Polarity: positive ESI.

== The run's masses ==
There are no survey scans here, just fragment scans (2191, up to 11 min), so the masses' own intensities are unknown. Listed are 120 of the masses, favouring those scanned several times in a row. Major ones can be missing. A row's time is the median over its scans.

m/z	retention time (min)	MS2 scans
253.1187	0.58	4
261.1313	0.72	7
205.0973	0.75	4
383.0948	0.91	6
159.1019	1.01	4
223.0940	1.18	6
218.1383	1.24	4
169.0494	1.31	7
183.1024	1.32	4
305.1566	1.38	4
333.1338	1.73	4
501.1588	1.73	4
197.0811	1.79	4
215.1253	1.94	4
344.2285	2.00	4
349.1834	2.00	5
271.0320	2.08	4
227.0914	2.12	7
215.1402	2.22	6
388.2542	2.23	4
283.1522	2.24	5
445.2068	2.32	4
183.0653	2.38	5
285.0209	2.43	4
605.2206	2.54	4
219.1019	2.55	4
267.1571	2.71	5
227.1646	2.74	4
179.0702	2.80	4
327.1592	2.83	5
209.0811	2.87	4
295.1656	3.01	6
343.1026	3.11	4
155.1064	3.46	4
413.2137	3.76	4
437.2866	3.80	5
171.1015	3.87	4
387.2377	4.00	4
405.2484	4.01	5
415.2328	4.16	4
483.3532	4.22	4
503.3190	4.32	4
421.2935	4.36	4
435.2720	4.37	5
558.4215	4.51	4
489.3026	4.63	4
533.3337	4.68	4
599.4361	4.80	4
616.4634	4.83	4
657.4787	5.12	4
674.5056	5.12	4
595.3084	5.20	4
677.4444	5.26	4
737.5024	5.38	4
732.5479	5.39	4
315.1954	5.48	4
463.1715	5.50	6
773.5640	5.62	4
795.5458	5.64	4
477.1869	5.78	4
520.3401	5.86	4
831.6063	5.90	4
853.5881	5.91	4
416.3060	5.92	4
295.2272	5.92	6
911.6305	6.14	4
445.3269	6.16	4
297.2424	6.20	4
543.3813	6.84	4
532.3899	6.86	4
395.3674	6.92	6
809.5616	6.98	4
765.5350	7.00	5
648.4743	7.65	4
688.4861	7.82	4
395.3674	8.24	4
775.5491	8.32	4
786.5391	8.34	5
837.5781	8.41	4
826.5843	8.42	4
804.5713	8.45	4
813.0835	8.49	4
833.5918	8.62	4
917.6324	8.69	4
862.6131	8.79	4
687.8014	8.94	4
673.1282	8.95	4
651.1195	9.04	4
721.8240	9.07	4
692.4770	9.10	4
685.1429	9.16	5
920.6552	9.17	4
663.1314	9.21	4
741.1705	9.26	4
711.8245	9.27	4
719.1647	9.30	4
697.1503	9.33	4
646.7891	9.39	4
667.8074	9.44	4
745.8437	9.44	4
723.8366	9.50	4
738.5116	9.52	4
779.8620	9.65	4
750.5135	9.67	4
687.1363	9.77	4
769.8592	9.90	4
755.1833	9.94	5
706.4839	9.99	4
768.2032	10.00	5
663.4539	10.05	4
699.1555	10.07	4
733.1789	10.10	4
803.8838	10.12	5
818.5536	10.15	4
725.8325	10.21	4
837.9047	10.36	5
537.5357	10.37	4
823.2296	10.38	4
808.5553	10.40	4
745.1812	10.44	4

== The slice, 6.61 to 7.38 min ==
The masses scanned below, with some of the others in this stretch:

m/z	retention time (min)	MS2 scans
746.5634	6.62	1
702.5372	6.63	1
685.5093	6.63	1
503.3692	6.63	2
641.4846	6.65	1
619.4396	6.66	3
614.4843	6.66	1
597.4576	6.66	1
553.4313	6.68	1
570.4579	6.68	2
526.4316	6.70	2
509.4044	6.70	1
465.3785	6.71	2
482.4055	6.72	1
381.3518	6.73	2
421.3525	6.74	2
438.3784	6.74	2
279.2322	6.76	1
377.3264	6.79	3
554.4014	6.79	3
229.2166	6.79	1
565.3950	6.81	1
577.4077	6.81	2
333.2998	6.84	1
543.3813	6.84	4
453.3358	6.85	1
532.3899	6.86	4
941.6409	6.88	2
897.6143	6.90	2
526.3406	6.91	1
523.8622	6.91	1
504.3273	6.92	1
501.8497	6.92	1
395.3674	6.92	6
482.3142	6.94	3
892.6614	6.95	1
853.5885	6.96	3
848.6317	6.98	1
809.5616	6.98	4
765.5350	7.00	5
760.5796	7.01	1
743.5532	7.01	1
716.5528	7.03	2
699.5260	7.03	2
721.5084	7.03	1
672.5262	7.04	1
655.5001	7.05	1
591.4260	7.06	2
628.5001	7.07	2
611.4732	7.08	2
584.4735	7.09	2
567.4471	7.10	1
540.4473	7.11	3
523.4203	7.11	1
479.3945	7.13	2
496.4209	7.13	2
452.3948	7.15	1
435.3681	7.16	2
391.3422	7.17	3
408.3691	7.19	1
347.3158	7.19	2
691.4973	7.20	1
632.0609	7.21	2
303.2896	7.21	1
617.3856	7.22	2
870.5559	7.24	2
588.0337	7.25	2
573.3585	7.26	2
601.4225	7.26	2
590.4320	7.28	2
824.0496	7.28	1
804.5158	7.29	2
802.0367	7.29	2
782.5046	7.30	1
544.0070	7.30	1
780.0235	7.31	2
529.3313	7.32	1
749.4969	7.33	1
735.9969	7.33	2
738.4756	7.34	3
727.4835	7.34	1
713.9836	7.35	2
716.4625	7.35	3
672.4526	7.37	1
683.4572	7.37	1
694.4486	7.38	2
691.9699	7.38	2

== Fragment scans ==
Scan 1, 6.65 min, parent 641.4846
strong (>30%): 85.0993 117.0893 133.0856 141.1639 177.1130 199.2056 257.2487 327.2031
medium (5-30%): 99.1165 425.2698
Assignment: Ion formula probably C33H69O11+. This scan alone may not settle the call.

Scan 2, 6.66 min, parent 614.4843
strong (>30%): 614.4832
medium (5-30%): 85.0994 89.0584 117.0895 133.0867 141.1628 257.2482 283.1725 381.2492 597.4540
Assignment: Ion formula C31H68NO10+; adduct and structure open.

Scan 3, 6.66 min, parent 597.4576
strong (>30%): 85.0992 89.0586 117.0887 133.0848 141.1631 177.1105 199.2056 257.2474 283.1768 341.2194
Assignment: Ion C31H65O10+, likely [M+H]+ of C31H64O10; structure open. This scan alone may not settle the call.
Candidates for C31H64O10 [M+H]+, with the chance of each: CCCCCCCCCCCCCOCCOCCOCCOCCOCCOCCOCCOCCOCCO 18% | something else 82%
Fragment ions: 89.0586 = C4H9O2+ | 133.0848 = C6H13O3+ | 141.1631 = C10H21+ | 199.2056 = C13H27O+ | 257.2474 = C16H33O2+

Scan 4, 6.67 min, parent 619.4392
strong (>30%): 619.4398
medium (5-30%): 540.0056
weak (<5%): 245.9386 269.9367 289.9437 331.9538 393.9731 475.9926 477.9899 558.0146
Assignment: Elutes with scan 3, and the two masses fit one molecule, C31H64O10, as [M+H]+ there and [M+Na]+ here. That would make the ion C31H64NaO10+.

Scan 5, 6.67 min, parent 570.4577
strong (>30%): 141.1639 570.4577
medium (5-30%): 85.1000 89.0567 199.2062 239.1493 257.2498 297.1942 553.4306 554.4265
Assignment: Ion formula C29H64NO9+; adduct and structure open.
Fragment ions: 141.1639 = C10H21+ | 199.2062 = C13H27O+ | 239.1493 = C10H23O6+ | 297.1942 = C16H27NO4+• | 553.4306 = C29H61O9+ (NH3 lost) | 554.4265 = C28H60NO9+ (CH4 lost) | 570.4577 = C29H64NO9+ precursor

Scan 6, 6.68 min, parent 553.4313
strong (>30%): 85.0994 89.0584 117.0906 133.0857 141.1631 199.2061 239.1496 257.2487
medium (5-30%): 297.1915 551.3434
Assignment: Ion C29H61O9+, likely [M+H]+ of C29H60O9; structure open.
Candidates for C29H60O9 [M+H]+, with the chance of each: CCCCCCCCCCOCC(C)OCC(C)OCC(C)OCCOCCOCCOCCOCCO (in silico) 17% | something else 83%
Fragment ions: 117.0906 = C6H13O2+ | 133.0857 = C6H13O3+ | 141.1631 = C10H21+ | 199.2061 = C13H27O+ | 239.1496 = C10H23O6+ | 297.1915 = C13H29O7+

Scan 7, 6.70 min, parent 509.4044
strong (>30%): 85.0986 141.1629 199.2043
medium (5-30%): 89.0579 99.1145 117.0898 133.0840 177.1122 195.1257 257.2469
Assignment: Ion formula probably C27H57O8+. This scan alone may not settle the call.

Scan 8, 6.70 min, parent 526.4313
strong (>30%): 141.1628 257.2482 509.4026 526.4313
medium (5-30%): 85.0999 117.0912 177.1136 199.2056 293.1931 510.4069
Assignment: Ion formula probably C27H60NO8+.
Fragment ions: 117.0912 = C6H13O2+ | 141.1628 = C10H21+ | 199.2056 = C13H27O+ | 257.2482 = C16H33O2+ | 509.4026 = C27H57O8+ (NH3 lost) | 526.4313 = C27H60NO8+ precursor

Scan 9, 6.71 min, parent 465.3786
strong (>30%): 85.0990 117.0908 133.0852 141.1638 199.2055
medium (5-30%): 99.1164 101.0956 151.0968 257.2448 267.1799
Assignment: Ion C25H53O7+, likely [M+H]+ of C25H52O7; structure open.
Candidates for C25H52O7 [M+H]+, with the chance of each: CCCCCCCCCCOCC(C)OCC(C)OCC(C)OCCOCCOCCO (in silico) 14% | something else 86%
Fragment ions: 99.1164 = C7H15+ | 101.0956 = C6H13O+ | 117.0908 = C6H13O2+ | 141.1638 = C10H21+ | 151.0968 = C6H15O4+ | 199.2055 = C13H27O+ | 267.1799 = C12H27O6+

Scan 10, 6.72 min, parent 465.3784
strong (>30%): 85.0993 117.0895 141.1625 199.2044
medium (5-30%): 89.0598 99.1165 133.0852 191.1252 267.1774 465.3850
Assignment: Ion formula probably C25H53O7+. This scan alone may not settle the call.

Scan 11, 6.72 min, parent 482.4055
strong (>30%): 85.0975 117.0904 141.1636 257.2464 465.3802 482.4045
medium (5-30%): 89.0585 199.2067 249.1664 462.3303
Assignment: Appears at about the same time as scan 9, and the two masses fit one molecule, C25H52O7, as [M+H]+ there and [M+NH4]+ here. The ion is then C25H56NO7+.

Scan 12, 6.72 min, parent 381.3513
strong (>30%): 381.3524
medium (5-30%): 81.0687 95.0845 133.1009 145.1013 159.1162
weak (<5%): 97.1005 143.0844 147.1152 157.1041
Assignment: Ion formula C28H45+; adduct and structure open. This scan alone may not settle the call.

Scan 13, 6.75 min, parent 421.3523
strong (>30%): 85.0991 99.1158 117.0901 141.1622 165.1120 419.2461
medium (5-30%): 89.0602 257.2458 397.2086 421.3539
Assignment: Ion formula probably C23H49O6+. This scan alone may not settle the call.

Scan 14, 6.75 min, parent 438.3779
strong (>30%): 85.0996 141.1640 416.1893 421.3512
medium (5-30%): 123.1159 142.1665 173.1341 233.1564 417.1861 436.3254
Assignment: Ion formula probably C23H52NO6+. This scan alone may not settle the call. Some main peaks are unassigned, so the spectrum may be mixed.

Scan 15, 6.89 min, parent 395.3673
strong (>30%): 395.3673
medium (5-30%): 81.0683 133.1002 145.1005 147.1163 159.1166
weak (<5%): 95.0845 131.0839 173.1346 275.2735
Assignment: Ion formula C29H47+; adduct and structure open. This scan alone may not settle the call.
Fragment ions: 95.0845 = C7H11+ | 133.1002 = C10H13+ | 145.1005 = C11H13+ | 147.1163 = C11H15+ | 159.1166 = C12H15+ | 275.2735 = C20H35+ | 395.3673 = C29H47+ precursor

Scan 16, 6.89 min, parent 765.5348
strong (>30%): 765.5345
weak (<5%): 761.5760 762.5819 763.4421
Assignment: Ion formula probably C38H78NaO13+. Another ion of the same compound would help confirm this.

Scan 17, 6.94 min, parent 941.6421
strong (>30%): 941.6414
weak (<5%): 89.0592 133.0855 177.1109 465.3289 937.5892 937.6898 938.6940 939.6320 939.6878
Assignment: Fragments with one fitting formula: 133.0855 C6H13O3+, 89.0592 C4H9O2+. Commonly read as 133.0855 (polyethylene glycol unit), 89.0592 (polyethylene glycol unit), though other structures fit. Formula: undetermined. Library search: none.

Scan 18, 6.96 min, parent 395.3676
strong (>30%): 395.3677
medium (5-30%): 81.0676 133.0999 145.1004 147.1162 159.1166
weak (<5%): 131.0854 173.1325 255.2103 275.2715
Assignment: Ion formula probably C29H47+.
Candidates, with the chance of each: Ikshusterol, CCC(CCC(C)C1CCC2C3C(O)C=C4CC(O)CCC4(C)C3CCC12C)C(C)C as [M+H-2H2O]+ 19% | Stigmast-4-ene-3,6-diol, CCC(CCC(C)C1CCC2C3CC(O)C4=CC(O)CCC4(C)C3CCC12C)C(C)C as [M+H-2H2O]+ 4% | CCC(CCC(C)C1CCC2C3C=CC4=CC=CCC4(C)C3CCC12C)C(C)C as [M+H]+ 4% | something else 73%
Fragment ions: 131.0854 = C10H11+ | 133.0999 = C10H13+ | 145.1004 = C11H13+ | 147.1162 = C11H15+ | 159.1166 = C12H15+ | 173.1325 = C13H17+ | 255.2103 = C19H27+ | 395.3677 = C29H47+ precursor

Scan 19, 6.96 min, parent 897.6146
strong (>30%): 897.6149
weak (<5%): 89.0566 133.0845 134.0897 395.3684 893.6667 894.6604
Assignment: Ion formula probably C44H90NaO16+. Another ion of the same compound would help confirm this.

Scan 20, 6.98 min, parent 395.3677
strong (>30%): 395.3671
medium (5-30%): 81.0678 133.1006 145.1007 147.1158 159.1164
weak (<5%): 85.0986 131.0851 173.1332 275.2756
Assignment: Ion formula probably C29H47+. Class: Steroids and steroid derivatives.
Candidates, with the chance of each: Ikshusterol, CCC(CCC(C)C1CCC2C3C(O)C=C4CC(O)CCC4(C)C3CCC12C)C(C)C as [M+H-2H2O]+ 19% | Stigmast-4-ene-3,6-diol, CCC(CCC(C)C1CCC2C3CC(O)C4=CC(O)CCC4(C)C3CCC12C)C(C)C as [M+H-2H2O]+ 4% | CCC(CCC(C)C1CCC2C3C=CC4=CC=CCC4(C)C3CCC12C)C(C)C as [M+H]+ 4% | something else 73%
Fragment ions: 131.0851 = C10H11+ | 133.1006 = C10H13+ | 145.1007 = C11H13+ | 147.1158 = C11H15+ | 159.1164 = C12H15+ | 173.1332 = C13H17+ | 395.3671 = C29H47+ precursor

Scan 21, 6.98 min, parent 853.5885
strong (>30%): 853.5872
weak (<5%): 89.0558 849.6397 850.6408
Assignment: Ion formula probably C42H86NaO15+. Another ion of the same compound would help confirm this.

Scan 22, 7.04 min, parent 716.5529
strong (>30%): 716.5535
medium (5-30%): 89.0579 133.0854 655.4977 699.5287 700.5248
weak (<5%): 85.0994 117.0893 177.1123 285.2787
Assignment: Ion formula probably C36H78NO12+. This scan alone may not settle the call.

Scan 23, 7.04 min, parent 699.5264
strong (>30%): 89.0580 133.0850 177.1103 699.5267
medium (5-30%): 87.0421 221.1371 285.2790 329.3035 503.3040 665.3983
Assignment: Ion C36H75O12+, likely [M+H]+ of C36H74O12; structure open. This scan alone may not settle the call.
Candidates for C36H74O12 [M+H]+, with the chance of each: CCCCCCCCCCCCCCOCCOCCOCCOCCOCCOCCOCCOCCOCCOCCOCCO 10% | CCCCCCCCCCCCOCCCCOCCOCCOCCOCCOCCOCCOCCOCCOCCOCCO 3% | something else 87%
Fragment ions: 133.0850 = C6H13O3+ | 221.1371 = C10H21O5+ | 285.2790 = C18H37O2+ | 329.3035 = C20H41O3+ | 503.3040 = C22H47O12+ | 699.5267 = C36H75O12+ precursor

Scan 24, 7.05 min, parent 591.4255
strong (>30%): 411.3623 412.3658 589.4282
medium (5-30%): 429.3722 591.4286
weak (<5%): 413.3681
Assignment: Ion C35H59O7+, likely [M+H]+ of C35H58O7; structure open.
Candidates for C35H58O7 [M+H]+, with the chance of each: CCC(CCC(C)C1CCC2C3C(=O)C=C4CC(OC5OC(CO)C(O)C(O)C5O)CCC4(C)C3CCC12C)C(C)C 47% | something else 53%
Fragment ions: 411.3623 = C29H47O+ | 429.3722 = C29H49O2+ | 591.4286 = C35H59O7+ precursor

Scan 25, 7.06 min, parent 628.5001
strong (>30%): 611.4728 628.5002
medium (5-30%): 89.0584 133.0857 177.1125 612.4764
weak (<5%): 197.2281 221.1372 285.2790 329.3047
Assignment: Ion C32H70NO10+, likely [M+NH4]+ of C32H66O10; structure open.
Candidates for C32H66O10 [M+NH4]+, with the chance of each: CCCCCCCCCCCCCCOCCOCCOCCOCCOCCOCCOCCOCCOCCO 47% | something else 53%
Fragment ions: 133.0857 = C6H13O3+ | 177.1125 = C8H17O4+ | 221.1372 = C10H21O5+ | 285.2790 = C18H37O2+ | 329.3047 = C20H41O3+ | 611.4728 = C32H67O10+ (NH3 lost) | 628.5002 = C32H70NO10+ precursor

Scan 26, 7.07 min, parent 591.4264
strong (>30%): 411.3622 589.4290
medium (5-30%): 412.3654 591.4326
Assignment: Ion C35H59O7+, likely [M+H]+ of C35H58O7; structure open. Some main peaks are unassigned, so the spectrum may be mixed.

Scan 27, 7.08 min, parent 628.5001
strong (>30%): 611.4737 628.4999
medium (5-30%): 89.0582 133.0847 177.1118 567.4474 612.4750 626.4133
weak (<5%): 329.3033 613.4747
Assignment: Ion C32H70NO10+, likely [M+NH4]+ of C32H66O10; structure open. This scan alone may not settle the call.
Fragment ions: 133.0847 = C6H13O3+ | 177.1118 = C8H17O4+ | 329.3033 = C20H41O3+ | 567.4474 = C30H63O9+ (C2H7NO lost) | 611.4737 = C32H67O10+ (NH3 lost) | 628.4999 = C32H70NO10+ precursor

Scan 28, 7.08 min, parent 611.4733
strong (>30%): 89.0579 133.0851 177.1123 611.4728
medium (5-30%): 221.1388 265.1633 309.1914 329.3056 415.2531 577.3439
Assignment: Appears at about the same time as scan 25, and the two masses fit one molecule, C32H66O10, as [M+NH4]+ there and [M+H]+ here. The ion is then C32H67O10+.
Fragment ions: 133.0851 = C6H13O3+ | 177.1123 = C8H17O4+ | 221.1388 = C10H21O5+ | 265.1633 = C12H25O6+ | 309.1914 = C14H29O7+ | 329.3056 = C20H41O3+ | 415.2531 = C18H39O10+ | 611.4728 = C32H67O10+ precursor

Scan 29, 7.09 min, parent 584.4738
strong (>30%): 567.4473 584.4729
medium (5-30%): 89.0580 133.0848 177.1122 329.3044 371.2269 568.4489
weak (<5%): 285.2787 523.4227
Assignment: [M+NH4]+ of C30H62O9; a weak lead is CCCCCCCCCCCCCCOCCOCCOCCOCCOCCOCCOCCOCCO or something close to it. This scan alone may not settle the call.
Fragment ions: 133.0848 = C6H13O3+ | 177.1122 = C8H17O4+ | 285.2787 = C18H37O2+ | 371.2269 = C16H35O9+ | 567.4473 = C30H63O9+ (NH3 lost) | 584.4729 = C30H66NO9+ precursor

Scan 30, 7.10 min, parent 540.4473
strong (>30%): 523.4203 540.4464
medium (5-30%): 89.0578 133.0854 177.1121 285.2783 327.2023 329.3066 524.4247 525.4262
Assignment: Ion C28H62NO8+, likely [M+NH4]+ of C28H58O8; structure open.
Candidates for C28H58O8 [M+NH4]+, with the chance of each: CCCCCCCCCCCCCCOCCOCCOCCOCCOCCOCCOCCO 52% | something else 48%
Fragment ions: 285.2783 = C18H37O2+ | 327.2023 = C14H31O8+ | 523.4203 = C28H59O8+ (NH3 lost) | 540.4464 = C28H62NO8+ precursor

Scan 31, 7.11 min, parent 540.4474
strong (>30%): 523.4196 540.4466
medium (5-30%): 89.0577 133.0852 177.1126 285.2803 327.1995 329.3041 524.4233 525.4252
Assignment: Ion formula probably C28H62NO8+. This scan alone may not settle the call.
Candidates for C28H58O8 [M+NH4]+, with the chance of each: CCCCCCCCCCCCCCOCCOCCOCCOCCOCCOCCOCCO 24% | something else 76%
Fragment ions: 327.1995 = C14H31O8+ | 523.4196 = C28H59O8+ (NH3 lost) | 540.4466 = C28H62NO8+ precursor

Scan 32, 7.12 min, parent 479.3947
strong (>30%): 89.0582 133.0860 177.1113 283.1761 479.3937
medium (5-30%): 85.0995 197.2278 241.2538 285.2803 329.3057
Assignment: Ion formula probably C26H55O7+. This scan alone may not settle the call.

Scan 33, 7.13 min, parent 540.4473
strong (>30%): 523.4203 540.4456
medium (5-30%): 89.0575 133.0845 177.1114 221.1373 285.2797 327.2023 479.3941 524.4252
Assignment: Ion formula probably C28H62NO8+. This scan alone may not settle the call.
Candidates for C28H58O8 [M+NH4]+, with the chance of each: CCCCCCCCCCCCCCOCCOCCOCCOCCOCCOCCOCCO 24% | something else 76%
Fragment ions: 479.3941 = C26H55O7+ (C2H7NO lost) | 523.4203 = C28H59O8+ (NH3 lost) | 540.4456 = C28H62NO8+ precursor

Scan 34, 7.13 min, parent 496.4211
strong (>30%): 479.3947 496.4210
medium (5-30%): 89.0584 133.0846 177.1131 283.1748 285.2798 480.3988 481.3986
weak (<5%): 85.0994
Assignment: Ion formula probably C26H58NO7+. This scan alone may not settle the call.
Candidates for C26H54O7 [M+NH4]+, with the chance of each: 3,6,9,12,15,18-Hexaoxadotriacontan-1-ol, CCCCCCCCCCCCCCOCCOCCOCCOCCOCCOCCO 24% | something else 76%
Fragment ions: 283.1748 = C12H27O7+ | 479.3947 = C26H55O7+ (NH3 lost) | 496.4210 = C26H58NO7+ precursor

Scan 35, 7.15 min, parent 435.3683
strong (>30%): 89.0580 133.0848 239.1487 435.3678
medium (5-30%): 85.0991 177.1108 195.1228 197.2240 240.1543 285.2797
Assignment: Ion formula probably C24H51O6+. This scan alone may not settle the call.

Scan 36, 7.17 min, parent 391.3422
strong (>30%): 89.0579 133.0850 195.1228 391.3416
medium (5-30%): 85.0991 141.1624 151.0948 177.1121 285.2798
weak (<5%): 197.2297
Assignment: Ion C22H47O5+, likely [M+H]+ of C22H46O5; structure open. This scan alone may not settle the call.
Candidates for C22H46O5 [M+H]+, with the chance of each: 2-[2-[2-(2-tetradecoxyethoxy)ethoxy]ethoxy]ethanol, CCCCCCCCCCCCCCOCCOCCOCCOCCO 27% | 2-[2-[2-(2-tetradecan-6-yloxyethoxy)ethoxy]ethoxy]ethanol, CCCCCCCCC(CCCCC)OCCOCCOCCOCCO 5% | 1-[2-[2-[2-(2-hexoxyethoxy)ethoxy]ethoxy]ethoxy]octane, CCCCCCCCOCCOCCOCCOCCOCCCCCC 5% | 1-[2-[2-[2-(2-heptoxyethoxy)ethoxy]ethoxy]ethoxy]heptane, CCCCCCCOCCOCCOCCOCCOCCCCCCC 4% | 2-[2-[2-(2-tetradecan-4-yloxyethoxy)ethoxy]ethoxy]ethanol, CCCCCCCCCCC(CCC)OCCOCCOCCOCCO 3% | something else 56%
Fragment ions: 195.1228 = C8H19O5+ | 391.3416 = C22H47O5+ precursor

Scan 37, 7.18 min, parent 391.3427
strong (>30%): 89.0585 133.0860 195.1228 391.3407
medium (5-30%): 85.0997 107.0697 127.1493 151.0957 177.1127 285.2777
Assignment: Ion C22H47O5+, likely [M+H]+ of C22H46O5; structure open. This scan alone may not settle the call.
Candidates for C22H46O5 [M+H]+, with the chance of each: 2-[2-[2-(2-tetradecoxyethoxy)ethoxy]ethoxy]ethanol, CCCCCCCCCCCCCCOCCOCCOCCOCCO 27% | 2-[2-[2-(2-tetradecan-6-yloxyethoxy)ethoxy]ethoxy]ethanol, CCCCCCCCC(CCCCC)OCCOCCOCCOCCO 5% | 1-[2-[2-[2-(2-hexoxyethoxy)ethoxy]ethoxy]ethoxy]octane, CCCCCCCCOCCOCCOCCOCCOCCCCCC 5% | 1-[2-[2-[2-(2-heptoxyethoxy)ethoxy]ethoxy]ethoxy]heptane, CCCCCCCOCCOCCOCCOCCOCCCCCCC 4% | 2-[2-[2-(2-tetradecan-4-yloxyethoxy)ethoxy]ethoxy]ethanol, CCCCCCCCCCC(CCC)OCCOCCOCCOCCO 3% | something else 56%
Fragment ions: 107.0697 = C4H11O3+ | 151.0957 = C6H15O4+ | 195.1228 = C8H19O5+ | 285.2777 = C18H37O2+ | 391.3407 = C22H47O5+ precursor

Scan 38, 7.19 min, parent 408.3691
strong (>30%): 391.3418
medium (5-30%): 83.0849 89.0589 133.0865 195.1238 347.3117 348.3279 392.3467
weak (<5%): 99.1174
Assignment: Elutes with scan 36, and together they fit one molecule, C22H46O5, as [M+H]+ there and [M+NH4]+ here. [M+NH4]+ of C22H46O5; a weak lead is 2-[2-[2-(2-tetradecoxyethoxy)ethoxy]ethoxy]ethanol, CCCCCCCCCCCCCCOCCOCCOCCOCCO or something close to it. This scan alone may not settle the call.
Fragment ions: 83.0849 = C6H11+ | 99.1174 = C7H15+ | 391.3418 = C22H47O5+ (NH3 lost)

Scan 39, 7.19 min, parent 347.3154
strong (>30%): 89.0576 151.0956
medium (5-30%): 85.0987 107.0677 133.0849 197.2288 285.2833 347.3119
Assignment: Ion C20H43O4+, likely [M+H]+ of C20H42O4; structure open. This scan alone may not settle the call.
Candidates for C20H42O4 [M+H]+, with the chance of each: 2-[2-(2-tetradecoxyethoxy)ethoxy]ethanol, CCCCCCCCCCCCCCOCCOCCOCCO 34% | 2-[2-(2-tetradecan-5-yloxyethoxy)ethoxy]ethanol, CCCCCCCCCC(CCCC)OCCOCCOCCO 3% | something else 63%
Fragment ions: 151.0956 = C6H15O4+ | 347.3119 = C20H43O4+ precursor

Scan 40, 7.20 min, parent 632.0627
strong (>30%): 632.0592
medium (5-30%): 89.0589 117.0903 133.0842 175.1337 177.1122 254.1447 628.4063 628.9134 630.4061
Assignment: Fragments with one fitting formula: 89.0589 C4H9O2+. Commonly read as 89.0589 (polyethylene glycol unit), though other structures fit. Formula: undetermined. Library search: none.

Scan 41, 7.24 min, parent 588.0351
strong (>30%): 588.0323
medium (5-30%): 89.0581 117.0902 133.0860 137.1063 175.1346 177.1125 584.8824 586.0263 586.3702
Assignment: Fragments with one fitting formula: 133.0860 C6H13O3+. Commonly read as 133.0860 (polyethylene glycol unit), though other structures fit. Formula: undetermined. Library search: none.

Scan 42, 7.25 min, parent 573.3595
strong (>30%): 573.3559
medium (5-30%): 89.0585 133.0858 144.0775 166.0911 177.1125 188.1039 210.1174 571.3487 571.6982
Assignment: Fragments with one fitting formula: 133.0858 C6H13O3+. Commonly read as 133.0858 (polyethylene glycol unit), though other structures fit. Formula: undetermined. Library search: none.

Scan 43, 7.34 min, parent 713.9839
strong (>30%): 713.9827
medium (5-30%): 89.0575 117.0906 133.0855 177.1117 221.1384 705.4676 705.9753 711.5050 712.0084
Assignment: Fragments with one fitting formula: 133.0855 C6H13O3+, 117.0906 C6H13O2+. Commonly read as 133.0855 (polyethylene glycol unit), though other structures fit. Formula: undetermined. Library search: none.

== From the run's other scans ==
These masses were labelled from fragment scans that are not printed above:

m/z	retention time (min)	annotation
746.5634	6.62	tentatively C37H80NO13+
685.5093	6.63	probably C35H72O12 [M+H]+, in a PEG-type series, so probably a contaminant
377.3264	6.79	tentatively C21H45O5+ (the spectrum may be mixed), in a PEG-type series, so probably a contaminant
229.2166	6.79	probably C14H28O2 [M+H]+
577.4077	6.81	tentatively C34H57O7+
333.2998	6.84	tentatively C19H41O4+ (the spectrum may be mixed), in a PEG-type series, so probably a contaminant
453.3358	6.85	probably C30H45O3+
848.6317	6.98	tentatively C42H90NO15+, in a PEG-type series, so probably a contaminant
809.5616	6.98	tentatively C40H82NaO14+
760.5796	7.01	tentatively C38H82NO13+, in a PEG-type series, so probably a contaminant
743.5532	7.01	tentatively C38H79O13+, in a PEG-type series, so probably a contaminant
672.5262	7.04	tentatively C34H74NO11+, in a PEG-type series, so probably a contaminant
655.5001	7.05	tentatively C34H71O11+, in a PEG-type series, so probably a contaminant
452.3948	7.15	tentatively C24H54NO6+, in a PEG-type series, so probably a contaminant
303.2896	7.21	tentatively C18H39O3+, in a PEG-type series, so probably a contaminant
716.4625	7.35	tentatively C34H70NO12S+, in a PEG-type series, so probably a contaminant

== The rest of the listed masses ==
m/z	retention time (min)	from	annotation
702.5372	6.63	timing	probably [M+NH4]+ of the molecule that gives 685.5093 (C35H72O12), in a PEG-type series, so probably a contaminant
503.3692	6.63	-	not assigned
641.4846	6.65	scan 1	tentatively C33H69O11+, in a PEG-type series, so probably a contaminant
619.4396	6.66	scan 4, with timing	probably [M+Na]+ of the molecule that gives 597.4576 (C31H64O10), in a PEG-type series, so probably a contaminant
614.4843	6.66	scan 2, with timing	probably [M+NH4]+ of the molecule that gives 597.4576 (C31H64O10), in a PEG-type series, so probably a contaminant
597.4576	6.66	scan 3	probably C31H64O10 [M+H]+, in a PEG-type series, so probably a contaminant
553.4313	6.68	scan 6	probably C29H60O9 [M+H]+, in a PEG-type series, so probably a contaminant
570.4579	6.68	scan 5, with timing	probably [M+NH4]+ of the molecule that gives 553.4313 (C29H60O9), in a PEG-type series, so probably a contaminant
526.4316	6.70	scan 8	tentatively C27H60NO8+, in a PEG-type series, so probably a contaminant
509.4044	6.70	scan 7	tentatively C27H57O8+, in a PEG-type series, so probably a contaminant
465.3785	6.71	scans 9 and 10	probably C25H52O7 [M+H]+, in a PEG-type series, so probably a contaminant
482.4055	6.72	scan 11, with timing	probably [M+NH4]+ of the molecule that gives 465.3785 (C25H52O7), in a PEG-type series, so probably a contaminant
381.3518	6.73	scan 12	probably C28H45+
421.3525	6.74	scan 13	tentatively C23H49O6+, in a PEG-type series, so probably a contaminant
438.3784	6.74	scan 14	tentatively C23H52NO6+ (the spectrum may be mixed), in a PEG-type series, so probably a contaminant
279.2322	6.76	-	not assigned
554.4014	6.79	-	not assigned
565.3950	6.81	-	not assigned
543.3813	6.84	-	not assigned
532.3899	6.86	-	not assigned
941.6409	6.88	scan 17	not assigned
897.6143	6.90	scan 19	tentatively C44H90NaO16+
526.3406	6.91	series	probably an ethoxylated polymer, one of a series with steps of C2H4O
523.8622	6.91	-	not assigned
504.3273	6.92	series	probably an ethoxylated polymer, one of a series with steps of C2H4O
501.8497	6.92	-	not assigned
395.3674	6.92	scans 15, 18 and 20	probably C29H47+
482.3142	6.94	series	probably an ethoxylated polymer, one of a series with steps of C2H4O
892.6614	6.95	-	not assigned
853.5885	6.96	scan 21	tentatively C42H86NaO15+
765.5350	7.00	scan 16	tentatively C38H78NaO13+
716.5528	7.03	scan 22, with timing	probably [M+NH4]+ of the molecule that gives 699.5260 (C36H74O12), in a PEG-type series, so probably a contaminant
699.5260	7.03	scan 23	probably C36H74O12 [M+H]+, in a PEG-type series, so probably a contaminant
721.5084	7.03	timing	probably [M+Na]+ of the molecule that gives 699.5260 (C36H74O12), in a PEG-type series, so probably a contaminant
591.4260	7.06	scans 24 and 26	probably C35H58O7 [M+H]+
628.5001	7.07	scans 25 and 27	probably C32H66O10 [M+NH4]+, in a PEG-type series, so probably a contaminant
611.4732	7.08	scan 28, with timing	probably [M+H]+ of the molecule that gives 628.5001 (C32H66O10), in a PEG-type series, so probably a contaminant
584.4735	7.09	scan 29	tentatively CCCCCCCCCCCCCCOCCOCCOCCOCCOCCOCCOCCOCCO or an isomer, C30H62O9 [M+NH4]+, usually a lab contaminant
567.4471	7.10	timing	probably [M+H]+ of the molecule that gives 584.4735 (tentatively CCCCCCCCCCCCCCOCCOCCOCCOCCOCCOCCOCCOCCO or an isomer), usually a lab contaminant
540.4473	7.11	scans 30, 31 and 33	probably C28H58O8 [M+NH4]+, in a PEG-type series, so probably a contaminant
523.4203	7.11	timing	probably [M+H]+ of the molecule that gives 540.4473 (C28H58O8), in a PEG-type series, so probably a contaminant
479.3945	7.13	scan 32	tentatively C26H55O7+, in a PEG-type series, so probably a contaminant
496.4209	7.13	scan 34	tentatively C26H58NO7+, in a PEG-type series, so probably a contaminant
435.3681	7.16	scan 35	tentatively C24H51O6+, in a PEG-type series, so probably a contaminant
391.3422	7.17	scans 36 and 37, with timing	probably [M+H]+ of the molecule that gives 408.3691 (C22H46O5), usually a lab contaminant
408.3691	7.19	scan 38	tentatively 2-[2-[2-(2-tetradecoxyethoxy)ethoxy]ethoxy]ethanol or an isomer, C22H46O5 [M+NH4]+, usually a lab contaminant
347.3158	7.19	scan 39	probably C20H42O4 [M+H]+, in a PEG-type series, so probably a contaminant
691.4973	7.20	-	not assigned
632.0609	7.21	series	probably an ethoxylated polymer, one of a series with steps of C2H4O
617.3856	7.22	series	probably an ethoxylated polymer, one of a series with steps of C2H4O
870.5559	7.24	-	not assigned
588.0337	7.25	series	probably an ethoxylated polymer, one of a series with steps of C2H4O
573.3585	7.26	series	probably an ethoxylated polymer, one of a series with steps of C2H4O
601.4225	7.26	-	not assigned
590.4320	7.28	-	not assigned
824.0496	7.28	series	probably an ethoxylated polymer, one of a series with steps of C2H4O
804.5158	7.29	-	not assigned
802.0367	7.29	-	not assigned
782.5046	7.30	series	probably an ethoxylated polymer, one of a series with steps of C2H4O
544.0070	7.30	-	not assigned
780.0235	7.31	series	probably an ethoxylated polymer, one of a series with steps of C2H4O
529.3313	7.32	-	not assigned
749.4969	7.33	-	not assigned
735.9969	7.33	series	probably an ethoxylated polymer, one of a series with steps of C2H4O
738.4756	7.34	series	probably an ethoxylated polymer, one of a series with steps of C2H4O
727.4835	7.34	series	probably an ethoxylated polymer, one of a series with steps of C2H4O
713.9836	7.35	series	probably an ethoxylated polymer, one of a series with steps of C2H4O
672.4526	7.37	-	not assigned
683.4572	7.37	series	probably an ethoxylated polymer, one of a series with steps of C2H4O
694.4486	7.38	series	probably an ethoxylated polymer, one of a series with steps of C2H4O
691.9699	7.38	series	probably an ethoxylated polymer, one of a series with steps of C2H4O

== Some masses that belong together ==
- At 6.63 min, 2 masses probably come from one molecule, C35H72O12, in a PEG-type series, so probably a contaminant: 685.5093 [M+H]+ and 702.5372 [M+NH4]+.
- At 6.66 min, 3 masses probably come from one molecule, C31H64O10, in a PEG-type series, so probably a contaminant: 597.4576 [M+H]+, 619.4396 [M+Na]+ and 614.4843 [M+NH4]+.
- At 6.68 min, 2 masses probably come from one molecule, C29H60O9, in a PEG-type series, so probably a contaminant: 553.4313 [M+H]+ and 570.4579 [M+NH4]+.
- At 6.71 min, 2 masses probably come from one molecule, C25H52O7, in a PEG-type series, so probably a contaminant: 465.3785 [M+H]+ and 482.4055 [M+NH4]+.
- At 7.03 min, 3 masses probably come from one molecule, C36H74O12, in a PEG-type series, so probably a contaminant: 699.5260 [M+H]+, 721.5084 [M+Na]+ and 716.5528 [M+NH4]+.
- At 7.07 min, 2 masses probably come from one molecule, C32H66O10, in a PEG-type series, so probably a contaminant: 628.5001 [M+NH4]+ and 611.4732 [M+H]+.
- At 7.09 min, 2 masses probably come from one molecule, tentatively CCCCCCCCCCCCCCOCCOCCOCCOCCOCCOCCOCCOCCO or an isomer (C30H62O9), usually a lab contaminant: 584.4735 [M+NH4]+ and 567.4471 [M+H]+.
- At 7.11 min, 2 masses probably come from one molecule, C28H58O8, in a PEG-type series, so probably a contaminant: 540.4473 [M+NH4]+ and 523.4203 [M+H]+.
- At 7.19 min, 2 masses probably come from one molecule, tentatively 2-[2-[2-(2-tetradecoxyethoxy)ethoxy]ethoxy]ethanol or an isomer (C22H46O5), usually a lab contaminant: 408.3691 [M+NH4]+ and 391.3422 [M+H]+.